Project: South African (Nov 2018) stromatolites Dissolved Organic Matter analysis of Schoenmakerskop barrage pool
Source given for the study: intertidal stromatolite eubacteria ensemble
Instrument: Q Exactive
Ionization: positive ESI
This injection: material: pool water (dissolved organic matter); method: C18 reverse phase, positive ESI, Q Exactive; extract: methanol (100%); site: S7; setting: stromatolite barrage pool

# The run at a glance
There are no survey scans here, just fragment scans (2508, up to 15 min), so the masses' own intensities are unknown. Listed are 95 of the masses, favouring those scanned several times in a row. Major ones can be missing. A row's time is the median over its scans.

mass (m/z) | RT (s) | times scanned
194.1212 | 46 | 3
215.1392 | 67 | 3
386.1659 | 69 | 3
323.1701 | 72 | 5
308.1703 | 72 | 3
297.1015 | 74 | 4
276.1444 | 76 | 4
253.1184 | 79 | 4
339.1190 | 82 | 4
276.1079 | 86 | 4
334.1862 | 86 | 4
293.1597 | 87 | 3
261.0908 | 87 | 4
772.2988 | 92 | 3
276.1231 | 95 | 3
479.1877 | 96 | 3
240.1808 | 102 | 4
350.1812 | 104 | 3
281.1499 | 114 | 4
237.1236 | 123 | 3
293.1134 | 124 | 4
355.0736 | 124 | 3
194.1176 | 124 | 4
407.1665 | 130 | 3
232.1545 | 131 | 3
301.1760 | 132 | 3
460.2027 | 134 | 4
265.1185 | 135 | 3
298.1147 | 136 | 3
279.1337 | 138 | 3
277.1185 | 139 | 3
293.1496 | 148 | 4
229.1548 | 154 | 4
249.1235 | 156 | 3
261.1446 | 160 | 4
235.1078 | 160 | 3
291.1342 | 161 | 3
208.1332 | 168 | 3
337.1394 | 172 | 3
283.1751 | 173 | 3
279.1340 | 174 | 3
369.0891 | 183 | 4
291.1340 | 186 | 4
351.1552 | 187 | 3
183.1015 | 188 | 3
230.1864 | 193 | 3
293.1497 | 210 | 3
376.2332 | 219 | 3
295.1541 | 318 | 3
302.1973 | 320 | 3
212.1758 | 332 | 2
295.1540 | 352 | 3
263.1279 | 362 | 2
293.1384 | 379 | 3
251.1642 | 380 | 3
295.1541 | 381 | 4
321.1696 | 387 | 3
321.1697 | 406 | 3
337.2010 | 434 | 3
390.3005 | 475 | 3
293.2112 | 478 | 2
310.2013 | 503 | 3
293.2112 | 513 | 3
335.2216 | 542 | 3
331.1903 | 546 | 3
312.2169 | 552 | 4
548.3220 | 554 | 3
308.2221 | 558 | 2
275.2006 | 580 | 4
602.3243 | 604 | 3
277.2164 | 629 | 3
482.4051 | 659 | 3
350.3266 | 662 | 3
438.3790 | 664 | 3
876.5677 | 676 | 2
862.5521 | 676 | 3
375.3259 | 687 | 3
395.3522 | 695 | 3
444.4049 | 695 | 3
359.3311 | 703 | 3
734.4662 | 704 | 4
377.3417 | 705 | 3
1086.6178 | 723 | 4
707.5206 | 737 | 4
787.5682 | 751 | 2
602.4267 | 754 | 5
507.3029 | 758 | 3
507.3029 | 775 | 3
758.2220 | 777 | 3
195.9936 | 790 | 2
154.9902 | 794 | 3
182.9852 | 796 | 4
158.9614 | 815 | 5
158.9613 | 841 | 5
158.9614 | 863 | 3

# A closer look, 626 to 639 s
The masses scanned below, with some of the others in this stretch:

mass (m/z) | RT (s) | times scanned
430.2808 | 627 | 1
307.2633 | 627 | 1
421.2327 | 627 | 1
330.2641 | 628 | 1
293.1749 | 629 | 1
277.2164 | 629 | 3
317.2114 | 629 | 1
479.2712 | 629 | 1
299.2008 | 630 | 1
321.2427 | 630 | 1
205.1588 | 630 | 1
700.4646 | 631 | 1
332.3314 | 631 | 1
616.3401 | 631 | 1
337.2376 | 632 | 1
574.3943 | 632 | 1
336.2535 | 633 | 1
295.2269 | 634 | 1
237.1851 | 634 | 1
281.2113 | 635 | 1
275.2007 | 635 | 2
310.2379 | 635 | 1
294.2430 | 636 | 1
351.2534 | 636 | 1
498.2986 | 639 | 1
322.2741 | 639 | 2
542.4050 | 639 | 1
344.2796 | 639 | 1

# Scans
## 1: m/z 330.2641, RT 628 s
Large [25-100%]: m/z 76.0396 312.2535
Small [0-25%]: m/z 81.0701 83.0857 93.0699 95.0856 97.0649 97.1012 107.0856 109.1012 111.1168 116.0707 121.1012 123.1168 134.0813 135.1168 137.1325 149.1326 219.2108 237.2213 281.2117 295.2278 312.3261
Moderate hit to 3-hydroxyhexadecanoyl glycine, OC(CCCCCCCCCCCCC)CC(=O)NCC(=O)O; C18H35NO4 as [M+H]+. The formula is firmer than the structure. Branching and double-bond position are not determined by this spectrum.
Peaks: 312.2535 C18H34NO3+ (H2O lost); 237.2213 C16H29O+ (C2H7NO3 lost); 219.2108 C16H27+; 149.1326 C11H17+; 137.1325 C10H17+ (C8H19NO4 lost); 135.1168 C10H15+; 123.1168 C9H15+; 111.1168 C8H15+; 109.1012 C8H13+; 107.0856 C8H11+; 97.1012 C7H13+; 97.0649 C6H9O+; 95.0856 C7H11+; 93.0699 C7H9+; 83.0857 C6H11+; 81.0701 C6H9+; 76.0396 C2H6NO2+

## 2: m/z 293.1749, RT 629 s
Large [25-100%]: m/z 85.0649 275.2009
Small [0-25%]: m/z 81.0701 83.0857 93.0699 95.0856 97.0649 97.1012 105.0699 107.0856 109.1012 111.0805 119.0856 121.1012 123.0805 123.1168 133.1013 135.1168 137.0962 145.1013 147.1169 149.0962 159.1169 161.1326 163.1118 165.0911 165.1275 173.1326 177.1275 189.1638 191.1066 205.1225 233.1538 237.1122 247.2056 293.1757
Ion formula C17H25O4+; adduct and structure open. Confidence 1.00.
Peaks: 293.1757 C17H25O4+ precursor; 237.1122 C13H17O4+ (C4H8 lost); 233.1538 C15H21O2+ (C2H4O2 lost); 205.1225 C13H17O2+ (C4H8O2 lost); 191.1066 C12H15O2+ (C5H10O2 lost); 189.1638 C14H21+ (C3H4O4 lost); 177.1275 C12H17O+ (C5H8O3 lost); 173.1326 C13H17+ (C4H8O4 lost); 165.1275 C11H17O+ (C6H8O3 lost); 165.0911 C10H13O2+ (C7H12O2 lost); 163.1118 C11H15O+ (C6H10O3 lost); 161.1326 C12H17+ (C5H8O4 lost); 159.1169 C12H15+ (C5H10O4 lost); 149.0962 C10H13O+ (C7H12O3 lost); 147.1169 C11H15+ (C6H10O4 lost); 137.0962 C9H13O+ (C8H12O3 lost); 135.1168 C10H15+ (C7H10O4 lost); 123.1168 C9H15+ (C8H10O4 lost); 119.0856 C9H11+ (C8H14O4 lost); 111.0805 C7H11O+ (C10H14O3 lost); 109.1012 C8H13+ (C9H12O4 lost); 107.0856 C8H11+ (C9H14O4 lost); 105.0699 C8H9+ (C9H16O4 lost); 97.1012 C7H13+ (C10H12O4 lost); 97.0649 C6H9O+ (C11H16O3 lost); 95.0856 C7H11+ (C10H14O4 lost); 93.0699 C7H9+; 85.0649 C5H9O+; 83.0857 C6H11+; 81.0701 C6H9+

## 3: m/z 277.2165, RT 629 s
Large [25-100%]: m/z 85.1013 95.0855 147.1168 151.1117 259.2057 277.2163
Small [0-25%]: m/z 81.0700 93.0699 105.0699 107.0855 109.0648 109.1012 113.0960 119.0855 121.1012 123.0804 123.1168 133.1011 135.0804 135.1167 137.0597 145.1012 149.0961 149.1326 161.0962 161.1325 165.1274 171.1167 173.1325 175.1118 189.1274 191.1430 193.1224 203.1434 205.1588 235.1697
Ion formula C18H29O2+; adduct and structure open. Confidence 1.00.
Peaks: 277.2163 C18H29O2+ precursor; 259.2057 C18H27O+ (H2O lost); 235.1697 C15H23O2+ (C3H6 lost); 205.1588 C14H21O+ (C4H8O lost); 203.1434 C14H19O+ (C4H10O lost); 193.1224 C12H17O2+ (C6H12 lost); 191.1430 C13H19O+ (C5H10O lost); 189.1274 C13H17O+ (C5H12O lost); 175.1118 C12H15O+ (C6H14O lost); 173.1325 C13H17+ (C5H12O2 lost); 165.1274 C11H17O+ (C7H12O lost); 161.1325 C12H17+ (C6H12O2 lost); 161.0962 C11H13O+ (C7H16O lost); 151.1117 C10H15O+ (C8H14O lost); 149.1326 C11H17+ (C7H12O2 lost); 149.0961 C10H13O+ (C8H16O lost); 147.1168 C11H15+ (C7H14O2 lost); 137.0597 C8H9O2+ (C10H20 lost); 135.1167 C10H15+ (C8H14O2 lost); 123.1168 C9H15+ (C9H14O2 lost); 119.0855 C9H11+ (C9H18O2 lost); 113.0960 C7H13O+ (C11H16O lost); 109.1012 C8H13+ (C10H16O2 lost); 109.0648 C7H9O+ (C11H20O lost); 107.0855 C8H11+ (C10H18O2 lost); 105.0699 C8H9+ (C10H20O2 lost); 95.0855 C7H11+ (C11H18O2 lost); 93.0699 C7H9+ (C11H20O2 lost); 85.1013 C6H13+ (C12H16O2 lost); 81.0700 C6H9+ (C12H20O2 lost)

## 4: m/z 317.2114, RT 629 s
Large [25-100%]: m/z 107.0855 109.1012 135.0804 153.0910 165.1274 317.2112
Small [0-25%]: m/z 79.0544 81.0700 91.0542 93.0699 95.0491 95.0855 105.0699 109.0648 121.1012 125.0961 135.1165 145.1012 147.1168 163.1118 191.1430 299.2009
Ion formula C20H29O3+; adduct and structure open. Confidence 1.00.
Peaks: 317.2112 C20H29O3+ precursor; 299.2009 C20H27O2+ (H2O lost); 191.1430 C13H19O+ (C7H10O2 lost); 165.1274 C11H17O+ (C9H12O2 lost); 163.1118 C11H15O+ (C9H14O2 lost); 153.0910 C9H13O2+ (C11H16O lost); 147.1168 C11H15+ (C9H14O3 lost); 135.1165 C10H15+ (C10H14O3 lost); 125.0961 C8H13O+ (C12H16O2 lost); 109.1012 C8H13+; 109.0648 C7H9O+; 107.0855 C8H11+; 105.0699 C8H9+; 95.0855 C7H11+; 95.0491 C6H7O+; 93.0699 C7H9+; 91.0542 C7H7+; 81.0700 C6H9+; 79.0544 C6H7+

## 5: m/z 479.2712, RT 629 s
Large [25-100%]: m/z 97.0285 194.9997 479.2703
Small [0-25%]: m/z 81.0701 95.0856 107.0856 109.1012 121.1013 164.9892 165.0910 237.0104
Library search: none. Tentative formulas, best first: C20H39N4O9+, score 0.42. Small ions: 97.0285 C5H5O2+, 95.0856 C7H11+, 81.0701 C6H9+.

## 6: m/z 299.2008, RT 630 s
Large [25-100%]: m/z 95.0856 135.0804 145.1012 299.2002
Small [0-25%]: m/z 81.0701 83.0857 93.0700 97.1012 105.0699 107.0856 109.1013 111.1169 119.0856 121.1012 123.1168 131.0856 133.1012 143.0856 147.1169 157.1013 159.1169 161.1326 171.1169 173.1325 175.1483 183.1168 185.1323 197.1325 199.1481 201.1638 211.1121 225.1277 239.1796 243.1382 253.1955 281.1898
Ion formula C20H27O2+; adduct and structure open. Confidence 1.00.
Peaks: 299.2002 C20H27O2+ precursor; 281.1898 C20H25O+ (H2O lost); 253.1955 C19H25+ (CH2O2 lost); 243.1382 C16H19O2+ (C4H8 lost); 239.1796 C18H23+ (C2H4O2 lost); 225.1277 C16H17O+ (C4H10O lost); 211.1121 C15H15O+ (C5H12O lost); 201.1638 C15H21+ (C5H6O2 lost); 199.1481 C15H19+ (C5H8O2 lost); 197.1325 C15H17+ (C5H10O2 lost); 185.1323 C14H17+ (C6H10O2 lost); 183.1168 C14H15+ (C6H12O2 lost); 175.1483 C13H19+ (C7H8O2 lost); 173.1325 C13H17+ (C7H10O2 lost); 171.1169 C13H15+ (C7H12O2 lost); 161.1326 C12H17+ (C8H10O2 lost); 159.1169 C12H15+ (C8H12O2 lost); 157.1013 C12H13+ (C8H14O2 lost); 147.1169 C11H15+ (C9H12O2 lost); 143.0856 C11H11+ (C9H16O2 lost); 131.0856 C10H11+ (C10H16O2 lost); 123.1168 C9H15+ (C11H12O2 lost); 119.0856 C9H11+ (C11H16O2 lost); 111.1169 C8H15+ (C12H12O2 lost); 109.1013 C8H13+ (C12H14O2 lost); 107.0856 C8H11+ (C12H16O2 lost); 105.0699 C8H9+ (C12H18O2 lost); 97.1012 C7H13+; 95.0856 C7H11+; 93.0700 C7H9+; 83.0857 C6H11+; 81.0701 C6H9+

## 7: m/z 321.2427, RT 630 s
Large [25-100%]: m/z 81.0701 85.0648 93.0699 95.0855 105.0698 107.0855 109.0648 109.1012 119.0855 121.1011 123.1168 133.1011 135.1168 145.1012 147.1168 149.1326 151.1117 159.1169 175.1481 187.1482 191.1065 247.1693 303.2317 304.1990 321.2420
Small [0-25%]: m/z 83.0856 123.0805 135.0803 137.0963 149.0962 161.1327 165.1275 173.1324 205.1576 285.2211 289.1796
Likely formula C20H32O3 ([M+H]+, ion C20H33O3+). Confidence 0.90.
Peaks: 321.2420 C20H33O3+ precursor; 303.2317 C20H31O2+ (H2O lost); 285.2211 C20H29O+ (2 H2O lost); 247.1693 C16H23O2+ (C4H10O lost); 205.1576 C14H21O+ (C6H12O2 lost); 191.1065 C12H15O2+ (C8H18O lost); 187.1482 C14H19+ (C6H14O3 lost); 175.1481 C13H19+ (C7H14O3 lost); 173.1324 C13H17+ (C7H16O3 lost); 165.1275 C11H17O+ (C9H16O2 lost); 161.1327 C12H17+ (C8H16O3 lost); 159.1169 C12H15+ (C8H18O3 lost); 151.1117 C10H15O+ (C10H18O2 lost); 149.1326 C11H17+ (C9H16O3 lost); 149.0962 C10H13O+ (C10H20O2 lost); 147.1168 C11H15+ (C9H18O3 lost); 137.0963 C9H13O+ (C11H20O2 lost); 135.1168 C10H15+ (C10H18O3 lost); 123.1168 C9H15+ (C11H18O3 lost); 119.0855 C9H11+; 109.1012 C8H13+; 109.0648 C7H9O+; 107.0855 C8H11+; 105.0698 C8H9+; 95.0855 C7H11+; 93.0699 C7H9+; 85.0648 C5H9O+; 83.0856 C6H11+; 81.0701 C6H9+

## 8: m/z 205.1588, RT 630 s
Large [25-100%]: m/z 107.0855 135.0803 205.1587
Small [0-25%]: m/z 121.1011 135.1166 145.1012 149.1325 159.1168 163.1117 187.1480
Ion formula C14H21O+; adduct and structure open. Confidence 1.00.
Peaks: 205.1587 C14H21O+ precursor; 187.1480 C14H19+ (H2O lost); 163.1117 C11H15O+ (C3H6 lost); 159.1168 C12H15+ (C2H6O lost); 149.1325 C11H17+ (C3H4O lost); 135.1166 C10H15+ (C4H6O lost); 107.0855 C8H11+ (C6H10O lost)

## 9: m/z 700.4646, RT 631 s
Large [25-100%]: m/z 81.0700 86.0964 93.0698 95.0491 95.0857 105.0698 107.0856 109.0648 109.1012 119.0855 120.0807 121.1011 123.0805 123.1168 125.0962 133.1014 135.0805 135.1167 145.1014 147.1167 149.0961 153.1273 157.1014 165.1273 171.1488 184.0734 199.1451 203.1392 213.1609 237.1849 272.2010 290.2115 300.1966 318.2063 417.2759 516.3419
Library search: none. No formula scored well. Small ions: 171.1488 C9H19N2O+, 165.1273 C11H17O+, 157.1014 C12H13+, 153.1273 C10H17O+, 149.0961 C10H13O+, 147.1167 C11H15+, 135.1167 C10H15+, 125.0962 C8H13O+, 123.1168 C9H15+, 120.0807 C8H10N+, 119.0855 C9H11+, 109.1012 C8H13+, 109.0648 C7H9O+, 107.0856 C8H11+, 105.0698 C8H9+, 95.0857 C7H11+, 95.0491 C6H7O+, 93.0698 C7H9+, 86.0964 C5H12N+, 81.0700 C6H9+.

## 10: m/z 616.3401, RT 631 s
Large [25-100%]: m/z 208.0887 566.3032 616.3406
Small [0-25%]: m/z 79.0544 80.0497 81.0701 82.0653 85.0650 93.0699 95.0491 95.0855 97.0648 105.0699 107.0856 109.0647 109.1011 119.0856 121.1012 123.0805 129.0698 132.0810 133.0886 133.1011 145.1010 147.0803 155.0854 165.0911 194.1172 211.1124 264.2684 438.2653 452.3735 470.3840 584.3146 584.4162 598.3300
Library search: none. Tentative formulas, best first: C35H51ClNO6+, score 0.11. Losses from the precursor: H2O to 598.3300, CH4O to 584.3146. Small ions: 165.0911 C10H13O2+, 155.0854 C12H11+, 132.0810 C9H10N+, 129.0698 C10H9+, 119.0856 C9H11+, 109.1011 C8H13+, 109.0647 C7H9O+, 107.0856 C8H11+, 105.0699 C8H9+, 97.0648 C6H9O+, 95.0855 C7H11+, 95.0491 C6H7O+, 93.0699 C7H9+, 85.0650 C5H9O+, 82.0653 C5H8N+, 81.0701 C6H9+, 80.0497 C5H6N+, 79.0544 C6H7+.

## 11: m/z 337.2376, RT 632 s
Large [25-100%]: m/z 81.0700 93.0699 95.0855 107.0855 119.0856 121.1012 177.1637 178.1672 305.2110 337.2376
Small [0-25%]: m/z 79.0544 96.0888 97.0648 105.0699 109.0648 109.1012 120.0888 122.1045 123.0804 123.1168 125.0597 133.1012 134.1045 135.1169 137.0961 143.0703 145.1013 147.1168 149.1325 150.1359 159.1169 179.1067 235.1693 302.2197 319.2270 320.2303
Likely formula C20H32O4 ([M+H]+, ion C20H33O4+). Confidence 0.83.
Peaks: 337.2376 C20H33O4+ precursor; 319.2270 C20H31O3+ (H2O lost); 305.2110 C19H29O3+ (CH4O lost); 235.1693 C15H23O2+ (C5H10O2 lost); 179.1067 C11H15O2+ (C9H18O2 lost); 177.1637 C13H21+ (C7H12O4 lost); 159.1169 C12H15+ (C8H18O4 lost); 149.1325 C11H17+ (C9H16O4 lost); 147.1168 C11H15+ (C9H18O4 lost); 143.0703 C7H11O3+ (C13H22O lost); 137.0961 C9H13O+; 135.1169 C10H15+; 125.0597 C7H9O2+; 123.1168 C9H15+; 119.0856 C9H11+; 109.1012 C8H13+; 109.0648 C7H9O+; 107.0855 C8H11+; 105.0699 C8H9+; 97.0648 C6H9O+; 95.0855 C7H11+; 93.0699 C7H9+; 81.0700 C6H9+; 79.0544 C6H7+

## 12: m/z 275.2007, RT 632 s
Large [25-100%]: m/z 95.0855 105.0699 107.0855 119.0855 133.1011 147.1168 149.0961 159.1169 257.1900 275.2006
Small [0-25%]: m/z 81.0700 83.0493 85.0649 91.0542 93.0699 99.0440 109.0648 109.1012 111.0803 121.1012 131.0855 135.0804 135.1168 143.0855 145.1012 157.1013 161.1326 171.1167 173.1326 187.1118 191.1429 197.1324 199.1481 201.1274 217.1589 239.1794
Ion formula C18H27O2+; adduct and structure open. Confidence 1.00.
Peaks: 275.2006 C18H27O2+ precursor; 257.1900 C18H25O+ (H2O lost); 239.1794 C18H23+ (2 H2O lost); 217.1589 C15H21O+ (C3H6O lost); 201.1274 C14H17O+ (C4H10O lost); 199.1481 C15H19+ (C3H8O2 lost); 197.1324 C15H17+; 191.1429 C13H19O+ (C5H8O lost); 187.1118 C13H15O+ (C5H12O lost); 173.1326 C13H17+ (C5H10O2 lost); 171.1167 C13H15+ (C5H12O2 lost); 161.1326 C12H17+ (C6H10O2 lost); 159.1169 C12H15+ (C6H12O2 lost); 157.1013 C12H13+ (C6H14O2 lost); 149.0961 C10H13O+ (C8H14O lost); 147.1168 C11H15+ (C7H12O2 lost); 143.0855 C11H11+ (C7H16O2 lost); 135.1168 C10H15+ (C8H12O2 lost); 131.0855 C10H11+ (C8H16O2 lost); 119.0855 C9H11+ (C9H16O2 lost); 111.0803 C7H11O+ (C11H16O lost); 109.1012 C8H13+ (C10H14O2 lost); 109.0648 C7H9O+ (C11H18O lost); 107.0855 C8H11+ (C10H16O2 lost); 105.0699 C8H9+ (C10H18O2 lost); 99.0440 C5H7O2+ (C13H20 lost); 95.0855 C7H11+ (C11H16O2 lost); 93.0699 C7H9+ (C11H18O2 lost); 91.0542 C7H7+ (C11H20O2 lost); 85.0649 C5H9O+ (C13H18O lost); 83.0493 C5H7O+ (C13H20O lost); 81.0700 C6H9+ (C12H18O2 lost)

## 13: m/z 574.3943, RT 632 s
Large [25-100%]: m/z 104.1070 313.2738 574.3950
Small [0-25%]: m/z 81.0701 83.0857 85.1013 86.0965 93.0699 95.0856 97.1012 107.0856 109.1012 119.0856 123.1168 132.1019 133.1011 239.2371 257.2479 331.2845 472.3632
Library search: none. Tentative formulas, best first: C30H56NO9+, score 0.69. Under C30H56NO9+: fragment formulas: 472.3632 C26H50NO6+, 331.2845 C19H39O4+, 313.2738 C19H37O3+, 257.2479 C16H33O2+, 239.2371 C16H31O+, 123.1168 C9H15+, 119.0856 C9H11+, 109.1012 C8H13+, 107.0856 C8H11+, 97.1012 C7H13+, 95.0856 C7H11+, 93.0699 C7H9+, 85.1013 C6H13+, 83.0857 C6H11+, 81.0701 C6H9+.

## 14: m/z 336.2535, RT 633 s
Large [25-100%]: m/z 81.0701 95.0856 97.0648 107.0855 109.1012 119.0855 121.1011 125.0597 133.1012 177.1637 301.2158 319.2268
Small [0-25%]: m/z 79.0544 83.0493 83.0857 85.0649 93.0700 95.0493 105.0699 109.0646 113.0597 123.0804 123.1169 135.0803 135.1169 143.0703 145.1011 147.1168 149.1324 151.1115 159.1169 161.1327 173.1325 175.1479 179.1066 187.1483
Ion formula C20H34NO3+; adduct and structure open. Confidence 1.00.
Peaks: 319.2268 C20H31O3+ (NH3 lost); 301.2158 C20H29O2+ (H2O + NH3 lost); 187.1483 C14H19+ (C6H15NO3 lost); 179.1066 C11H15O2+ (C9H19NO lost); 177.1637 C13H21+ (C7H13NO3 lost); 175.1479 C13H19+ (C7H15NO3 lost); 173.1325 C13H17+ (C7H17NO3 lost); 161.1327 C12H17+ (C8H17NO3 lost); 159.1169 C12H15+ (C8H19NO3 lost); 151.1115 C10H15O+ (C10H19NO2 lost); 149.1324 C11H17+ (C9H17NO3 lost); 147.1168 C11H15+ (C9H19NO3 lost); 143.0703 C7H11O3+ (C13H23N lost); 135.1169 C10H15+; 125.0597 C7H9O2+; 123.1169 C9H15+; 119.0855 C9H11+; 113.0597 C6H9O2+; 109.1012 C8H13+; 109.0646 C7H9O+; 107.0855 C8H11+; 105.0699 C8H9+; 97.0648 C6H9O+; 95.0856 C7H11+; 95.0493 C6H7O+; 93.0700 C7H9+; 85.0649 C5H9O+; 83.0857 C6H11+; 83.0493 C5H7O+; 81.0701 C6H9+; 79.0544 C6H7+

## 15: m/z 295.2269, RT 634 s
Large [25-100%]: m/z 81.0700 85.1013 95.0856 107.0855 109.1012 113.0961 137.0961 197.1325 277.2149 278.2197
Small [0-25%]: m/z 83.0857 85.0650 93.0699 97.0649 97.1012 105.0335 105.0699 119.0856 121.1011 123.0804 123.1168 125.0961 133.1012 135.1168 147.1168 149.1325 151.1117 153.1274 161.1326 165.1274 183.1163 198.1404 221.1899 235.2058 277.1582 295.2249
Ion formula C18H31O3+; adduct and structure open. Confidence 1.00.
Peaks: 295.2249 C18H31O3+ precursor; 235.2058 C16H27O+ (C2H4O2 lost); 221.1899 C15H25O+ (C3H6O2 lost); 197.1325 C15H17+; 165.1274 C11H17O+ (C7H14O2 lost); 161.1326 C12H17+ (C6H14O3 lost); 153.1274 C10H17O+ (C8H14O2 lost); 151.1117 C10H15O+ (C8H16O2 lost); 149.1325 C11H17+ (C7H14O3 lost); 147.1168 C11H15+ (C7H16O3 lost); 137.0961 C9H13O+ (C9H18O2 lost); 135.1168 C10H15+ (C8H16O3 lost); 125.0961 C8H13O+ (C10H18O2 lost); 123.1168 C9H15+ (C9H16O3 lost); 119.0856 C9H11+ (C9H20O3 lost); 113.0961 C7H13O+ (C11H18O2 lost); 109.1012 C8H13+ (C10H18O3 lost); 107.0855 C8H11+ (C10H20O3 lost); 105.0699 C8H9+ (C10H22O3 lost); 105.0335 C7H5O+; 97.1012 C7H13+ (C11H18O3 lost); 97.0649 C6H9O+ (C12H22O2 lost); 95.0856 C7H11+; 93.0699 C7H9+; 85.1013 C6H13+; 85.0650 C5H9O+; 83.0857 C6H11+; 81.0700 C6H9+

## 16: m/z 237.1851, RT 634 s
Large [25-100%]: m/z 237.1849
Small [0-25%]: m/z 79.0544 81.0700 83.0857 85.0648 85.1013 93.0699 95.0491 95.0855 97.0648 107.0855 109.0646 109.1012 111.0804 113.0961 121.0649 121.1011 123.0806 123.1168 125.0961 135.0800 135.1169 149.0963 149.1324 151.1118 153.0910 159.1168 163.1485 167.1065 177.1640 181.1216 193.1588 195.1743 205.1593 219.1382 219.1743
Ion formula C15H25O2+; adduct and structure open. Confidence 0.99.
Peaks: 237.1849 C15H25O2+ precursor; 219.1743 C15H23O+ (H2O lost); 205.1593 C14H21O+ (CH4O lost); 195.1743 C13H23O+ (C2H2O lost); 193.1588 C13H21O+ (C2H4O lost); 181.1216 C11H17O2+ (C4H8 lost); 177.1640 C13H21+ (C2H4O2 lost); 167.1065 C10H15O2+ (C5H10 lost); 163.1485 C12H19+ (C3H6O2 lost); 159.1168 C12H15+; 153.0910 C9H13O2+ (C6H12 lost); 151.1118 C10H15O+ (C5H10O lost); 149.1324 C11H17+ (C4H8O2 lost); 149.0963 C10H13O+ (C5H12O lost); 135.1169 C10H15+ (C5H10O2 lost); 125.0961 C8H13O+ (C7H12O lost); 123.1168 C9H15+ (C6H10O2 lost); 121.0649 C8H9O+ (C7H16O lost); 113.0961 C7H13O+ (C8H12O lost); 111.0804 C7H11O+ (C8H14O lost); 109.1012 C8H13+ (C7H12O2 lost); 109.0646 C7H9O+ (C8H16O lost); 107.0855 C8H11+ (C7H14O2 lost); 97.0648 C6H9O+ (C9H16O lost); 95.0855 C7H11+ (C8H14O2 lost); 95.0491 C6H7O+ (C9H18O lost); 93.0699 C7H9+ (C8H16O2 lost); 85.1013 C6H13+ (C9H12O2 lost); 85.0648 C5H9O+ (C10H16O lost); 83.0857 C6H11+ (C9H14O2 lost); 81.0700 C6H9+ (C9H16O2 lost); 79.0544 C6H7+ (C9H18O2 lost)

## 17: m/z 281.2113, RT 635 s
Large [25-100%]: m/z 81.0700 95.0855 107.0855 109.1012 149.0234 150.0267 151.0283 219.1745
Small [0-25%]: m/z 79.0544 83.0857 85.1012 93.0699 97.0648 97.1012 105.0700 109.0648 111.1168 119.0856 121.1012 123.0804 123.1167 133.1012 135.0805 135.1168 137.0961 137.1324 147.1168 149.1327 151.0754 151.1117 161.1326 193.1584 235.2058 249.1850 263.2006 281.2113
Best ion formula, uncertain: C17H29O3+. Confidence 0.75.
Peaks: 281.2113 C17H29O3+ precursor; 263.2006 C17H27O2+ (H2O lost); 249.1850 C16H25O2+ (CH4O lost); 235.2058 C16H27O+ (CH2O2 lost); 219.1745 C15H23O+ (C2H6O2 lost); 193.1584 C13H21O+ (C4H8O2 lost); 161.1326 C12H17+ (C5H12O3 lost); 151.1117 C10H15O+ (C7H14O2 lost); 151.0754 C9H11O2+ (C8H18O lost); 149.1327 C11H17+ (C6H12O3 lost); 147.1168 C11H15+ (C6H14O3 lost); 137.1324 C10H17+ (C7H12O3 lost); 137.0961 C9H13O+ (C8H16O2 lost); 135.1168 C10H15+ (C7H14O3 lost); 123.1167 C9H15+ (C8H14O3 lost); 119.0856 C9H11+ (C8H18O3 lost); 111.1168 C8H15+ (C9H14O3 lost); 109.1012 C8H13+ (C9H16O3 lost); 109.0648 C7H9O+ (C10H20O2 lost); 107.0855 C8H11+ (C9H18O3 lost); 105.0700 C8H9+ (C9H20O3 lost); 97.1012 C7H13+ (C10H16O3 lost); 97.0648 C6H9O+ (C11H20O2 lost); 95.0855 C7H11+ (C10H18O3 lost); 93.0699 C7H9+ (C10H20O3 lost); 85.1012 C6H13+ (C11H16O3 lost); 83.0857 C6H11+ (C11H18O3 lost); 81.0700 C6H9+; 79.0544 C6H7+

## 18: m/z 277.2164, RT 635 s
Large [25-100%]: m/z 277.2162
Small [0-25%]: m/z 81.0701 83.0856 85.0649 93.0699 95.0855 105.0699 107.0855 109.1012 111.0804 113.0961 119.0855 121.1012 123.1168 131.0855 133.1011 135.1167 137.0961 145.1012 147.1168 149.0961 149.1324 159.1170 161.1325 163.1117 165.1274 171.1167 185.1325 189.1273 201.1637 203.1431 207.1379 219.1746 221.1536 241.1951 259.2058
Ion formula C18H29O2+; adduct and structure open. Confidence 1.00.
Peaks: 277.2162 C18H29O2+ precursor; 259.2058 C18H27O+ (H2O lost); 241.1951 C18H25+ (2 H2O lost); 221.1536 C14H21O2+ (C4H8 lost); 219.1746 C15H23O+ (C3H6O lost); 207.1379 C13H19O2+ (C5H10 lost); 203.1431 C14H19O+ (C4H10O lost); 201.1637 C15H21+ (C3H8O2 lost); 189.1273 C13H17O+ (C5H12O lost); 165.1274 C11H17O+ (C7H12O lost); 163.1117 C11H15O+ (C7H14O lost); 161.1325 C12H17+ (C6H12O2 lost); 159.1170 C12H15+ (C6H14O2 lost); 149.1324 C11H17+ (C7H12O2 lost); 149.0961 C10H13O+ (C8H16O lost); 147.1168 C11H15+ (C7H14O2 lost); 137.0961 C9H13O+ (C9H16O lost); 135.1167 C10H15+ (C8H14O2 lost); 131.0855 C10H11+ (C8H18O2 lost); 123.1168 C9H15+ (C9H14O2 lost); 119.0855 C9H11+ (C9H18O2 lost); 113.0961 C7H13O+ (C11H16O lost); 111.0804 C7H11O+ (C11H18O lost); 109.1012 C8H13+ (C10H16O2 lost); 107.0855 C8H11+ (C10H18O2 lost); 105.0699 C8H9+ (C10H20O2 lost); 95.0855 C7H11+ (C11H18O2 lost); 93.0699 C7H9+ (C11H20O2 lost); 85.0649 C5H9O+ (C13H20O lost); 83.0856 C6H11+ (C12H18O2 lost); 81.0701 C6H9+ (C12H20O2 lost)

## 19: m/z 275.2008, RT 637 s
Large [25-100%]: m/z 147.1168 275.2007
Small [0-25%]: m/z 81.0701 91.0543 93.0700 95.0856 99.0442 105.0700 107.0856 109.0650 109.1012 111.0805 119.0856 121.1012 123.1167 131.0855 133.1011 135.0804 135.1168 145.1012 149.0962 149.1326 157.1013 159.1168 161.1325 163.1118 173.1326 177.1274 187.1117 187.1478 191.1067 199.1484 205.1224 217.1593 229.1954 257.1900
Ion formula C18H27O2+; adduct and structure open. Confidence 1.00.
Peaks: 275.2007 C18H27O2+ precursor; 257.1900 C18H25O+ (H2O lost); 229.1954 C17H25+ (CH2O2 lost); 217.1593 C15H21O+ (C3H6O lost); 205.1224 C13H17O2+ (C5H10 lost); 199.1484 C15H19+ (C3H8O2 lost); 191.1067 C12H15O2+ (C6H12 lost); 187.1478 C14H19+ (C4H8O2 lost); 187.1117 C13H15O+ (C5H12O lost); 177.1274 C12H17O+ (C6H10O lost); 173.1326 C13H17+ (C5H10O2 lost); 163.1118 C11H15O+ (C7H12O lost); 161.1325 C12H17+ (C6H10O2 lost); 159.1168 C12H15+ (C6H12O2 lost); 157.1013 C12H13+ (C6H14O2 lost); 149.1326 C11H17+ (C7H10O2 lost); 149.0962 C10H13O+ (C8H14O lost); 147.1168 C11H15+ (C7H12O2 lost); 135.1168 C10H15+ (C8H12O2 lost); 131.0855 C10H11+ (C8H16O2 lost); 123.1167 C9H15+ (C9H12O2 lost); 119.0856 C9H11+ (C9H16O2 lost); 111.0805 C7H11O+ (C11H16O lost); 109.1012 C8H13+ (C10H14O2 lost); 109.0650 C7H9O+ (C11H18O lost); 107.0856 C8H11+ (C10H16O2 lost); 105.0700 C8H9+ (C10H18O2 lost); 99.0442 C5H7O2+ (C13H20 lost); 95.0856 C7H11+ (C11H16O2 lost); 93.0700 C7H9+ (C11H18O2 lost); 91.0543 C7H7+ (C11H20O2 lost); 81.0701 C6H9+ (C12H18O2 lost)

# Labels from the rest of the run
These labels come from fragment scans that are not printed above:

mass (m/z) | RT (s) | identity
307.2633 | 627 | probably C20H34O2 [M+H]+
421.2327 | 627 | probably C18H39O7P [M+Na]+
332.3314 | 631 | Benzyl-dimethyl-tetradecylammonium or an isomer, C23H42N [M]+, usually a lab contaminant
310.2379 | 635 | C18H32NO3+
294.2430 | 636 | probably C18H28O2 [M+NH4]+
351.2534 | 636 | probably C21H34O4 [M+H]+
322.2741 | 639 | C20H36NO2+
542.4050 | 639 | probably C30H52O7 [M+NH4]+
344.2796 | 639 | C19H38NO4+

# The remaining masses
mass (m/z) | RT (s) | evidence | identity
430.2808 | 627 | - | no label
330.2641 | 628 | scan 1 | tentatively 3-hydroxyhexadecanoyl glycine or an isomer, C18H35NO4 [M+H]+
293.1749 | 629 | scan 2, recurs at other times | C17H25O4+ (perhaps background, or a peak's tail)
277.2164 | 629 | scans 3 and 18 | C18H29O2+
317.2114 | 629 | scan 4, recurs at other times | C20H29O3+ (perhaps background, or a peak's tail)
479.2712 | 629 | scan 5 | no label
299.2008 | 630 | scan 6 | C20H27O2+
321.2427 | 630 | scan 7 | probably C20H32O3 [M+H]+
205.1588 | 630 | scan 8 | C14H21O+
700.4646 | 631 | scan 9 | no label
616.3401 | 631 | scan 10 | no label
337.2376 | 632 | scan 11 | probably C20H32O4 [M+H]+
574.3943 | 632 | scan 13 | no label
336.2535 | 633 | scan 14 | C20H34NO3+
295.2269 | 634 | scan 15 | C18H31O3+
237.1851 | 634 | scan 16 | C15H25O2+
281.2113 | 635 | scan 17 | tentatively C17H29O3+
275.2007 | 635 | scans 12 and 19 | C18H27O2+
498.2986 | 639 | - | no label